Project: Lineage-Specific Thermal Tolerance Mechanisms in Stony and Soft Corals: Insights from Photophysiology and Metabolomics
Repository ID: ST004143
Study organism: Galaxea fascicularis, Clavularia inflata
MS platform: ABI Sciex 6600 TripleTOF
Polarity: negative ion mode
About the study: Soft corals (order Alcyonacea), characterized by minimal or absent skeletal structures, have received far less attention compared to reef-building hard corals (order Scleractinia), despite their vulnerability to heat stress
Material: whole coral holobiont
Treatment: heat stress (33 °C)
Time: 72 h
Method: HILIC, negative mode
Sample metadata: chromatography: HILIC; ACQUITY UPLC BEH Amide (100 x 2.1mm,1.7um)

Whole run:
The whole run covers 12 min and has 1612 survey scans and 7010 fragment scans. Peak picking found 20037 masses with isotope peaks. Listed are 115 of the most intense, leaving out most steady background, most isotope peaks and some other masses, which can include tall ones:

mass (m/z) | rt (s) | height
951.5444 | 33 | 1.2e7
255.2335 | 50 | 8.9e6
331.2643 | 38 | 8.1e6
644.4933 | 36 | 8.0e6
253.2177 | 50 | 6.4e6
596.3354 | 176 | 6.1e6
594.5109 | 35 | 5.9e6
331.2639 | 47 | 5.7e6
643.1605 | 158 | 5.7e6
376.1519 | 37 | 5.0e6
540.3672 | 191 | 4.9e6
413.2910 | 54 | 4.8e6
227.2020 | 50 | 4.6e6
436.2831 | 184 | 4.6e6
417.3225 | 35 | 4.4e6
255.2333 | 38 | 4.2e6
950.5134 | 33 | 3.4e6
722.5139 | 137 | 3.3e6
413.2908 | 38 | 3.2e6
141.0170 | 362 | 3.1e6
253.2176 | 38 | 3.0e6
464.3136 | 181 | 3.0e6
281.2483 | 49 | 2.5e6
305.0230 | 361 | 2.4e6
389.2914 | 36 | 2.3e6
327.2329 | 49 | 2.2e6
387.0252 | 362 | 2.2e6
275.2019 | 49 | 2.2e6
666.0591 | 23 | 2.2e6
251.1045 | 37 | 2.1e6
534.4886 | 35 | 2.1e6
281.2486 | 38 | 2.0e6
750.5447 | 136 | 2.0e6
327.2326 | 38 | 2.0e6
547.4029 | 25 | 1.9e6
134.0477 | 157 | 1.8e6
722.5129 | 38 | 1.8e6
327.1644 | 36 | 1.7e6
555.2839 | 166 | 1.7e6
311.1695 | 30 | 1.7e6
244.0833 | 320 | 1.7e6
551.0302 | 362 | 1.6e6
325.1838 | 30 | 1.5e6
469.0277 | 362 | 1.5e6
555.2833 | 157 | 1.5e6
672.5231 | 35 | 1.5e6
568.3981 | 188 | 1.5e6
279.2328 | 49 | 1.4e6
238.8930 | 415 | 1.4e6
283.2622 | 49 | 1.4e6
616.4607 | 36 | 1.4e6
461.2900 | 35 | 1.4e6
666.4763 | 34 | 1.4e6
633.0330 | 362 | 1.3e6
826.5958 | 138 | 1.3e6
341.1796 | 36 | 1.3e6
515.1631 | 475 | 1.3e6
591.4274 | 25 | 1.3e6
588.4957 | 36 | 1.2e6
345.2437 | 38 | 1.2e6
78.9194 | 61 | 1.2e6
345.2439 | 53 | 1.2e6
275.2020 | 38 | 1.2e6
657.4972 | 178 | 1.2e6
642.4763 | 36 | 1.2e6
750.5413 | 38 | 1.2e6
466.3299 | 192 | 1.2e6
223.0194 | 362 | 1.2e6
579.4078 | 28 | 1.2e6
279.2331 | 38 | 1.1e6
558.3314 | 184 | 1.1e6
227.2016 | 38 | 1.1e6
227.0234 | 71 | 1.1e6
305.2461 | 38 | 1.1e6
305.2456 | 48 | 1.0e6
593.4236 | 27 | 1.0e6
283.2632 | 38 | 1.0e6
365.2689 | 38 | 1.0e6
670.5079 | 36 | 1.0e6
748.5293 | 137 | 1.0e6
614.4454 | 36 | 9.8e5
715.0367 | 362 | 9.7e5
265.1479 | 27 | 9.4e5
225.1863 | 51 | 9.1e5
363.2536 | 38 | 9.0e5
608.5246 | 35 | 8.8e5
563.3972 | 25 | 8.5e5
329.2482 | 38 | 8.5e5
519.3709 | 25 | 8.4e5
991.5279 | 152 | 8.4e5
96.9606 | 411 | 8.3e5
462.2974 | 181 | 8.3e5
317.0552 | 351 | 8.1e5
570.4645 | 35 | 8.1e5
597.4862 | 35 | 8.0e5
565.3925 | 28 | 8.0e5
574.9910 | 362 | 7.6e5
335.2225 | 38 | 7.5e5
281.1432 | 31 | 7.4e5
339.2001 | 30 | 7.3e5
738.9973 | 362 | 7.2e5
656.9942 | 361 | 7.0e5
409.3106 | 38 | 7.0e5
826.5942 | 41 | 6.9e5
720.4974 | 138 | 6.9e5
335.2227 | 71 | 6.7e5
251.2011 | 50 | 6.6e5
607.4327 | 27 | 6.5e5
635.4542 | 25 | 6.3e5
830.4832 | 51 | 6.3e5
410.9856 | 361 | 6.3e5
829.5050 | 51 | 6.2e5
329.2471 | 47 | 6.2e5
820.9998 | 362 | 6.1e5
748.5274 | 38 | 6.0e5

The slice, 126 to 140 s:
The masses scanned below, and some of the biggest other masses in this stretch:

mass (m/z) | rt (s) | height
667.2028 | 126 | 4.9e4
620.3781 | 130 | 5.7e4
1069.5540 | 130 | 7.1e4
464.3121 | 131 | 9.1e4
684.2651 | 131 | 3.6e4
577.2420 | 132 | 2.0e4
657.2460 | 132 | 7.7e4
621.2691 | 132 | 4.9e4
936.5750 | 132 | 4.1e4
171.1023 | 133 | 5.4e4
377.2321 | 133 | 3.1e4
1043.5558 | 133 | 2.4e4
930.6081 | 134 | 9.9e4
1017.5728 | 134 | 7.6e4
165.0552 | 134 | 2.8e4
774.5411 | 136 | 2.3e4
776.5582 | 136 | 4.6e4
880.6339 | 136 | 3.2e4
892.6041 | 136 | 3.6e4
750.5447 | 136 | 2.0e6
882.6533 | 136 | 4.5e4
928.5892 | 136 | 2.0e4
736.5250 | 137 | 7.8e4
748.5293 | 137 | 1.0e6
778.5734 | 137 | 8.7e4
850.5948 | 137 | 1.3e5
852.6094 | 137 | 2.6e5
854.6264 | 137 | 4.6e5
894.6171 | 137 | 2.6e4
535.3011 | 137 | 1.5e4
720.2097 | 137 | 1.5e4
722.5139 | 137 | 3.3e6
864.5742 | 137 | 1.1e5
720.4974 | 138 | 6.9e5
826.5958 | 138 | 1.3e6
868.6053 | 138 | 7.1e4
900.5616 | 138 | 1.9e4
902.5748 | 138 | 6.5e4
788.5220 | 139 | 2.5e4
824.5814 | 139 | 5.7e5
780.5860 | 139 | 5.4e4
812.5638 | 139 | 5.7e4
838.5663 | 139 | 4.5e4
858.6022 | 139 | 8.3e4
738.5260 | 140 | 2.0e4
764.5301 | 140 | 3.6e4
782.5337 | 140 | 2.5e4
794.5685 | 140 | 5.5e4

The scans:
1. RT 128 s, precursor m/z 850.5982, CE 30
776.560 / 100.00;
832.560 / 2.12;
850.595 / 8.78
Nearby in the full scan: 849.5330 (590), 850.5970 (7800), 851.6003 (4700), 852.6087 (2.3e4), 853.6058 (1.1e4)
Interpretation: Probably PC O-38:6, C46H82NO7P, as [M+CH3COO]-. This scan alone may not settle the call.
Assigned peaks:
- 850.595: C48H85NO9P- precursor
- 776.560: C45H79NO7P-

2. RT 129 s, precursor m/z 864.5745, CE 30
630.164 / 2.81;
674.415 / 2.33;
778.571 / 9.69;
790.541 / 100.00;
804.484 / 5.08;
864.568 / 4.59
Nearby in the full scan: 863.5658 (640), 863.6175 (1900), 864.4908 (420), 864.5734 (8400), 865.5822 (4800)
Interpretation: Ion formula probably C48H83NO10P-. Likely class: Glycerophospholipids.
Assigned peaks:
- 864.568: C48H83NO10P- precursor
- 790.541: C45H77NO8P-
- 778.571: C45H81NO7P-

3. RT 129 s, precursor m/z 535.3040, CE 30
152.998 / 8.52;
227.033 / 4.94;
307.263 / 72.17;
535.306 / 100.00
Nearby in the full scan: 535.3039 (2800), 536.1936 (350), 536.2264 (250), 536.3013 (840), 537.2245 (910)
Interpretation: Tentatively the lipid LPG 20:2 (C26H49O9P, [M-H]-).
Assigned peaks:
- 535.306: C26H48O9P- precursor
- 307.263: C20H35O2-
- 227.033: C6H12O7P-

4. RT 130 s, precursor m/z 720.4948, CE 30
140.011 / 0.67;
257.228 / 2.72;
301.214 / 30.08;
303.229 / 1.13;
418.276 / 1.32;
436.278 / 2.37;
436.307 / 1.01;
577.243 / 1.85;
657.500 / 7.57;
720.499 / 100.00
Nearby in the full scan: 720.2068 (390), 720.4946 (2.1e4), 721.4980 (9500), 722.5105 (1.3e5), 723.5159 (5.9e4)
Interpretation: Lipid PE O-36:6 (C41H72NO7P, [M-H]-), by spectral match. Class: ether phosphatidylethanolamine.
Assigned peaks:
- 720.499: C41H71NO7P- precursor
- 257.228: C19H29-

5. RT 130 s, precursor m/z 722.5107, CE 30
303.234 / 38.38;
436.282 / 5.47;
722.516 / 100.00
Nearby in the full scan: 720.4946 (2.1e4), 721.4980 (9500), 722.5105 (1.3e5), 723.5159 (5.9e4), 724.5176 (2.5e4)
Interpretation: C41H73NO7P-; most likely C41H74NO7P as [M-H]-. No structure assigned. Likely class: Glycerophospholipids.
Assigned peaks:
- 722.516: C41H73NO7P- precursor
- 436.282: C21H43NO6P-
- 303.234: C20H31O2-

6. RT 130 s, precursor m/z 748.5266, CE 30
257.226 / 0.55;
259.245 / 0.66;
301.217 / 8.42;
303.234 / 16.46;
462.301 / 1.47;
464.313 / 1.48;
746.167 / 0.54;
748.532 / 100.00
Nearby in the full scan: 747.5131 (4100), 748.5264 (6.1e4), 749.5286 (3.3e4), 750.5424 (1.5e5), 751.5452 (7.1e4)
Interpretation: C43H75NO7P-; most likely C43H76NO7P as [M-H]-. No structure assigned. Likely class: Glycerophospholipids.
Assigned peaks:
- 748.532: C43H75NO7P- precursor
- 464.313: C23H47NO6P-
- 462.301: C23H45NO6P-
- 303.234: C20H31O2-
- 301.217: C20H29O2-

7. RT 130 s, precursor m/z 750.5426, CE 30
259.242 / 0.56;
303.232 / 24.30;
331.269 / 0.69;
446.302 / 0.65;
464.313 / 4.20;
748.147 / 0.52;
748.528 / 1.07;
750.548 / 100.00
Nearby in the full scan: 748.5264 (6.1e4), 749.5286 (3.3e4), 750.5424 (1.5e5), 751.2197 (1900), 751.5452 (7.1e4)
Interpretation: C43H77NO7P-; most likely C43H78NO7P as [M-H]-. No structure assigned. Likely class: Glycerophospholipids.
Assigned peaks:
- 750.548: C43H77NO7P- precursor
- 464.313: C23H47NO6P-
- 303.232: C20H31O2-

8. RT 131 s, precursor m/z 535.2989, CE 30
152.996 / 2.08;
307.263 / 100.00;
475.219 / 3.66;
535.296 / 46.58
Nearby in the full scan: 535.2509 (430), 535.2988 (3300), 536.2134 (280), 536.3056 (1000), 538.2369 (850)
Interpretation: Probably LPG 20:2, C26H49O9P, as [M-H]-. This scan alone may not settle the call.
Assigned peaks:
- 307.263: C20H35O2-

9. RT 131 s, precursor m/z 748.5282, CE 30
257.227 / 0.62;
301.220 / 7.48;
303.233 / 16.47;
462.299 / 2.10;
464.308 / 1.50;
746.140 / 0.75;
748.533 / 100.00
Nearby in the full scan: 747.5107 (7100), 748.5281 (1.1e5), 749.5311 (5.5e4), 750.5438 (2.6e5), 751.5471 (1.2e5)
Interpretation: C43H75NO7P-; most likely C43H76NO7P as [M-H]-. No structure assigned. Likely class: Glycerophospholipids.
Assigned peaks:
- 748.533: C43H75NO7P- precursor
- 462.299: C23H45NO6P-
- 303.233: C20H31O2-

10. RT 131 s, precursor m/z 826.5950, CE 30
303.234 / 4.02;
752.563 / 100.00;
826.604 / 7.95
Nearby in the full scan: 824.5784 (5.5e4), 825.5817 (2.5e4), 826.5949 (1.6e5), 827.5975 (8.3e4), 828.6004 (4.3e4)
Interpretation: Lipid PC O-36:4 (C44H82NO7P, [M+CH3COO]-); chains and positions are not fixed.
Assigned peaks:
- 826.604: C46H85NO9P- precursor
- 303.234: C20H31O2-

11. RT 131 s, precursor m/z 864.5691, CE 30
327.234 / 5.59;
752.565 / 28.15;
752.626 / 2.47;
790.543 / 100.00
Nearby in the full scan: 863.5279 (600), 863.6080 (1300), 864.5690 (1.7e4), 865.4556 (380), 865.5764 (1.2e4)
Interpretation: Probably PC 38:6, C46H80NO8P, as [M+CH3COO]-.
Assigned peaks:
- 327.234: C22H31O2-

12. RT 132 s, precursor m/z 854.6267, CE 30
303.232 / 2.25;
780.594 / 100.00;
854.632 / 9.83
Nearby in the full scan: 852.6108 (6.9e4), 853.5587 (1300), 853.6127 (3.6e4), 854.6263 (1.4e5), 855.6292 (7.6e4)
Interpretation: C48H89NO9P-; most likely C46H86NO7P as [M+CH3COO]-. No structure assigned.

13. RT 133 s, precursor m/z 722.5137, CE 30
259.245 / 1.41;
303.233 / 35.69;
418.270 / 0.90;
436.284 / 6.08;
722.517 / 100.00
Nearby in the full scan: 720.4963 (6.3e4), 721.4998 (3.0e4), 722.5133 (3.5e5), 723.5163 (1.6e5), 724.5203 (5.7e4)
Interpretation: C41H73NO7P-; most likely C41H74NO7P as [M-H]-. No structure assigned. Likely class: Glycerophospholipids.
Assigned peaks:
- 722.517: C41H73NO7P- precursor
- 436.284: C21H43NO6P-
- 303.233: C20H31O2-

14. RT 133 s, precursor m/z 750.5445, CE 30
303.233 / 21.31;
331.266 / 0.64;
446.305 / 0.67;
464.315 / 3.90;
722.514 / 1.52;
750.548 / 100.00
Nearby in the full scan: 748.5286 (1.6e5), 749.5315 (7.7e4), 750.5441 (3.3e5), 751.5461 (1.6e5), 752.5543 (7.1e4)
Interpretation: Lipid PE O-38:5 (C43H78NO7P, [M-H]-); chains and positions are not fixed.
Assigned peaks:
- 750.548: C43H77NO7P- precursor
- 722.514: C41H73NO7P-
- 464.315: C23H47NO6P-
- 303.233: C20H31O2-

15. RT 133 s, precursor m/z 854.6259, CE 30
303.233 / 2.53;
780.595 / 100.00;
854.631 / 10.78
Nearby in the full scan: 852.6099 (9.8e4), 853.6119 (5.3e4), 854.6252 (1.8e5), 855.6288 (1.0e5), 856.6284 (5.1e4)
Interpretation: C48H89NO9P-; most likely C46H86NO7P as [M+CH3COO]-. No structure assigned. Likely class: Glycerophospholipids.

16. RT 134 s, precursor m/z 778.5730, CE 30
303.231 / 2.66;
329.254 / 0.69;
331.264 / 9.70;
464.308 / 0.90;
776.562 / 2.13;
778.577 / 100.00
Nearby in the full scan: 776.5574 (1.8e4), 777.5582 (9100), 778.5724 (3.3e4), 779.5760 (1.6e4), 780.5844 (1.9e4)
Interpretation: Lipid PE O-40:5 (C45H82NO7P, [M-H]-); chains and positions are not fixed.
Assigned peaks:
- 778.577: C45H81NO7P- precursor
- 331.264: C22H35O2-
- 303.231: C20H31O2-

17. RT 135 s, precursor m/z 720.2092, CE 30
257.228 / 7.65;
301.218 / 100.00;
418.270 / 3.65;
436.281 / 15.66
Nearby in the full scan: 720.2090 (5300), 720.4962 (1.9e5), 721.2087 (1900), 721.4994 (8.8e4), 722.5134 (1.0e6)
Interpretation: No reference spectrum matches. Ranked ion formulas (unconfirmed): C26H43NO20P- 0.36. The spectrum may be mixed.

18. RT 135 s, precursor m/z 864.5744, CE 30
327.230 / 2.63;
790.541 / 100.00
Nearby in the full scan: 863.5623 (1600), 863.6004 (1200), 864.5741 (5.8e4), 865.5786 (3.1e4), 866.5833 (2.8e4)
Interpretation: Composition C48H83NO10P-; not identified further. Likely class: Glycerophospholipids.
Assigned peaks:
- 790.541: C45H77NO8P-

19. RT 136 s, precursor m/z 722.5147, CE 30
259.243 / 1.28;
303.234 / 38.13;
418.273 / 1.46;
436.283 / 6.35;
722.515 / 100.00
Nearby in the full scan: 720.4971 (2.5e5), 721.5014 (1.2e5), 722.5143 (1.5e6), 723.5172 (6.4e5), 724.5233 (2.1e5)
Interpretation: C41H73NO7P-; most likely C41H74NO7P as [M-H]-. No structure assigned. Likely class: Glycerophospholipids.
Assigned peaks:
- 722.515: C41H73NO7P- precursor
- 436.283: C21H43NO6P-
- 303.234: C20H31O2-

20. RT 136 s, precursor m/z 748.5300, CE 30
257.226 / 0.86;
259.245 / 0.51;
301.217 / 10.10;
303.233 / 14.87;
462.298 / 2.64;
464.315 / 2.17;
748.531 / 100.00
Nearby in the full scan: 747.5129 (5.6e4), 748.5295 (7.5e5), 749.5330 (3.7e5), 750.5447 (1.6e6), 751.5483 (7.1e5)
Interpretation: C43H75NO7P-; most likely C43H76NO7P as [M-H]-. No structure assigned. Likely class: Glycerophospholipids.
Assigned peaks:
- 748.531: C43H75NO7P- precursor
- 464.315: C23H47NO6P-
- 462.298: C23H45NO6P-
- 303.233: C20H31O2-
- 301.217: C20H29O2-
- 257.226: C19H29-

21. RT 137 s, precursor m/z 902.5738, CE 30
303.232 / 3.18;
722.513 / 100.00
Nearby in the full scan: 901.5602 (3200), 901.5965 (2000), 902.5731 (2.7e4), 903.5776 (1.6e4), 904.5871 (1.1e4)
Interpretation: Ion formula probably C47H85NO13P-.
Assigned peaks:
- 722.513: C41H73NO7P-

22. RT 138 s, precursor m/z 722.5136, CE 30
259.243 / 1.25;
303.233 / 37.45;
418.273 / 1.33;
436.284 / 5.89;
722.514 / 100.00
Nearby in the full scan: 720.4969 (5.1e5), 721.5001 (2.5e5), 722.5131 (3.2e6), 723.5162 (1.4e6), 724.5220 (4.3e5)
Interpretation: C41H73NO7P-; most likely C41H74NO7P as [M-H]-. No structure assigned. Likely class: Glycerophospholipids.
Assigned peaks:
- 722.514: C41H73NO7P- precursor
- 436.284: C21H43NO6P-
- 303.233: C20H31O2-

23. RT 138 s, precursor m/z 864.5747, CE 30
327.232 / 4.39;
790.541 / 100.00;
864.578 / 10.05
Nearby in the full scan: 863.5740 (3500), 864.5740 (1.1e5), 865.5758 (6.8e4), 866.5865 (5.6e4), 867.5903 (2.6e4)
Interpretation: Composition C48H83NO10P-; not identified further. Likely class: Glycerophospholipids.

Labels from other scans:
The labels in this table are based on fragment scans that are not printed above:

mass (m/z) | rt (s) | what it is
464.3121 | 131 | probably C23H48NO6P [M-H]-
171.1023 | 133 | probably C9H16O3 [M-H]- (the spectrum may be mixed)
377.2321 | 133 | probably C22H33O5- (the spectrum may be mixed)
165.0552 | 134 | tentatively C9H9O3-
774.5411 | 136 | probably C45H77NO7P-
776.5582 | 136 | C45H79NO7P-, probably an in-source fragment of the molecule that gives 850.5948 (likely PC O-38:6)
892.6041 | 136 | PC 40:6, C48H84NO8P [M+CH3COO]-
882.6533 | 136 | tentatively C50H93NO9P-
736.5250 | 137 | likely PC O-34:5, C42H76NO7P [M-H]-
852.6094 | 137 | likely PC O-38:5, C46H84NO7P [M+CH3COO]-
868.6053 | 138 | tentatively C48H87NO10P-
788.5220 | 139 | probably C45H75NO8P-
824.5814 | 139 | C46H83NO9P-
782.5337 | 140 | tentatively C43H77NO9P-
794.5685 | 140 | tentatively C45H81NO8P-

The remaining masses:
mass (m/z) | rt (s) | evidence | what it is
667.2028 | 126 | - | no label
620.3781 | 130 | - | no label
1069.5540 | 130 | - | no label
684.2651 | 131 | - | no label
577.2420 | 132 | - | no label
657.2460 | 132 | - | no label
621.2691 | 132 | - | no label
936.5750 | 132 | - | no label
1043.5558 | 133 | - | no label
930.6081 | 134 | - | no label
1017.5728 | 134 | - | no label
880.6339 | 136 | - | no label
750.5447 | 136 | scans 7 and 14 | PE O-38:5, C43H78NO7P [M-H]-
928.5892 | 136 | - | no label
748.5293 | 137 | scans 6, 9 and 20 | probably C43H76NO7P [M-H]-
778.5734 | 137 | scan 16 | PE O-40:5, C45H82NO7P [M-H]-
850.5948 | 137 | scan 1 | likely PC O-38:6, C46H82NO7P [M+CH3COO]-
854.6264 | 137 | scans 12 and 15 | probably C46H86NO7P [M+CH3COO]-
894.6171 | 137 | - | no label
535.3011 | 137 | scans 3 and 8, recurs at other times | likely LPG 20:2, C26H49O9P [M-H]- (perhaps background, or a peak's tail)
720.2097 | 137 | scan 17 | no label
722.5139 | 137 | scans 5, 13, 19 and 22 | probably C41H74NO7P [M-H]-
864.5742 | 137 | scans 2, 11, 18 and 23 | likely PC 38:6, C46H80NO8P [M+CH3COO]-
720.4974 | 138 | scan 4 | putatively PE O-36:6, C41H72NO7P [M-H]-
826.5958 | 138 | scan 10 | PC O-36:4, C44H82NO7P [M+CH3COO]-
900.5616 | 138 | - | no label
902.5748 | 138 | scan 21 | tentatively C47H85NO13P-
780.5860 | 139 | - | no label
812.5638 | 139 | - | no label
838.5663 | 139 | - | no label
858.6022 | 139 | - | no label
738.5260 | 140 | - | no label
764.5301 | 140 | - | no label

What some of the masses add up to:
- At 137 s, 2 masses probably come from one molecule, likely PC O-38:6 (C46H82NO7P): 850.5948 [M+CH3COO]- and 776.5582 fragment.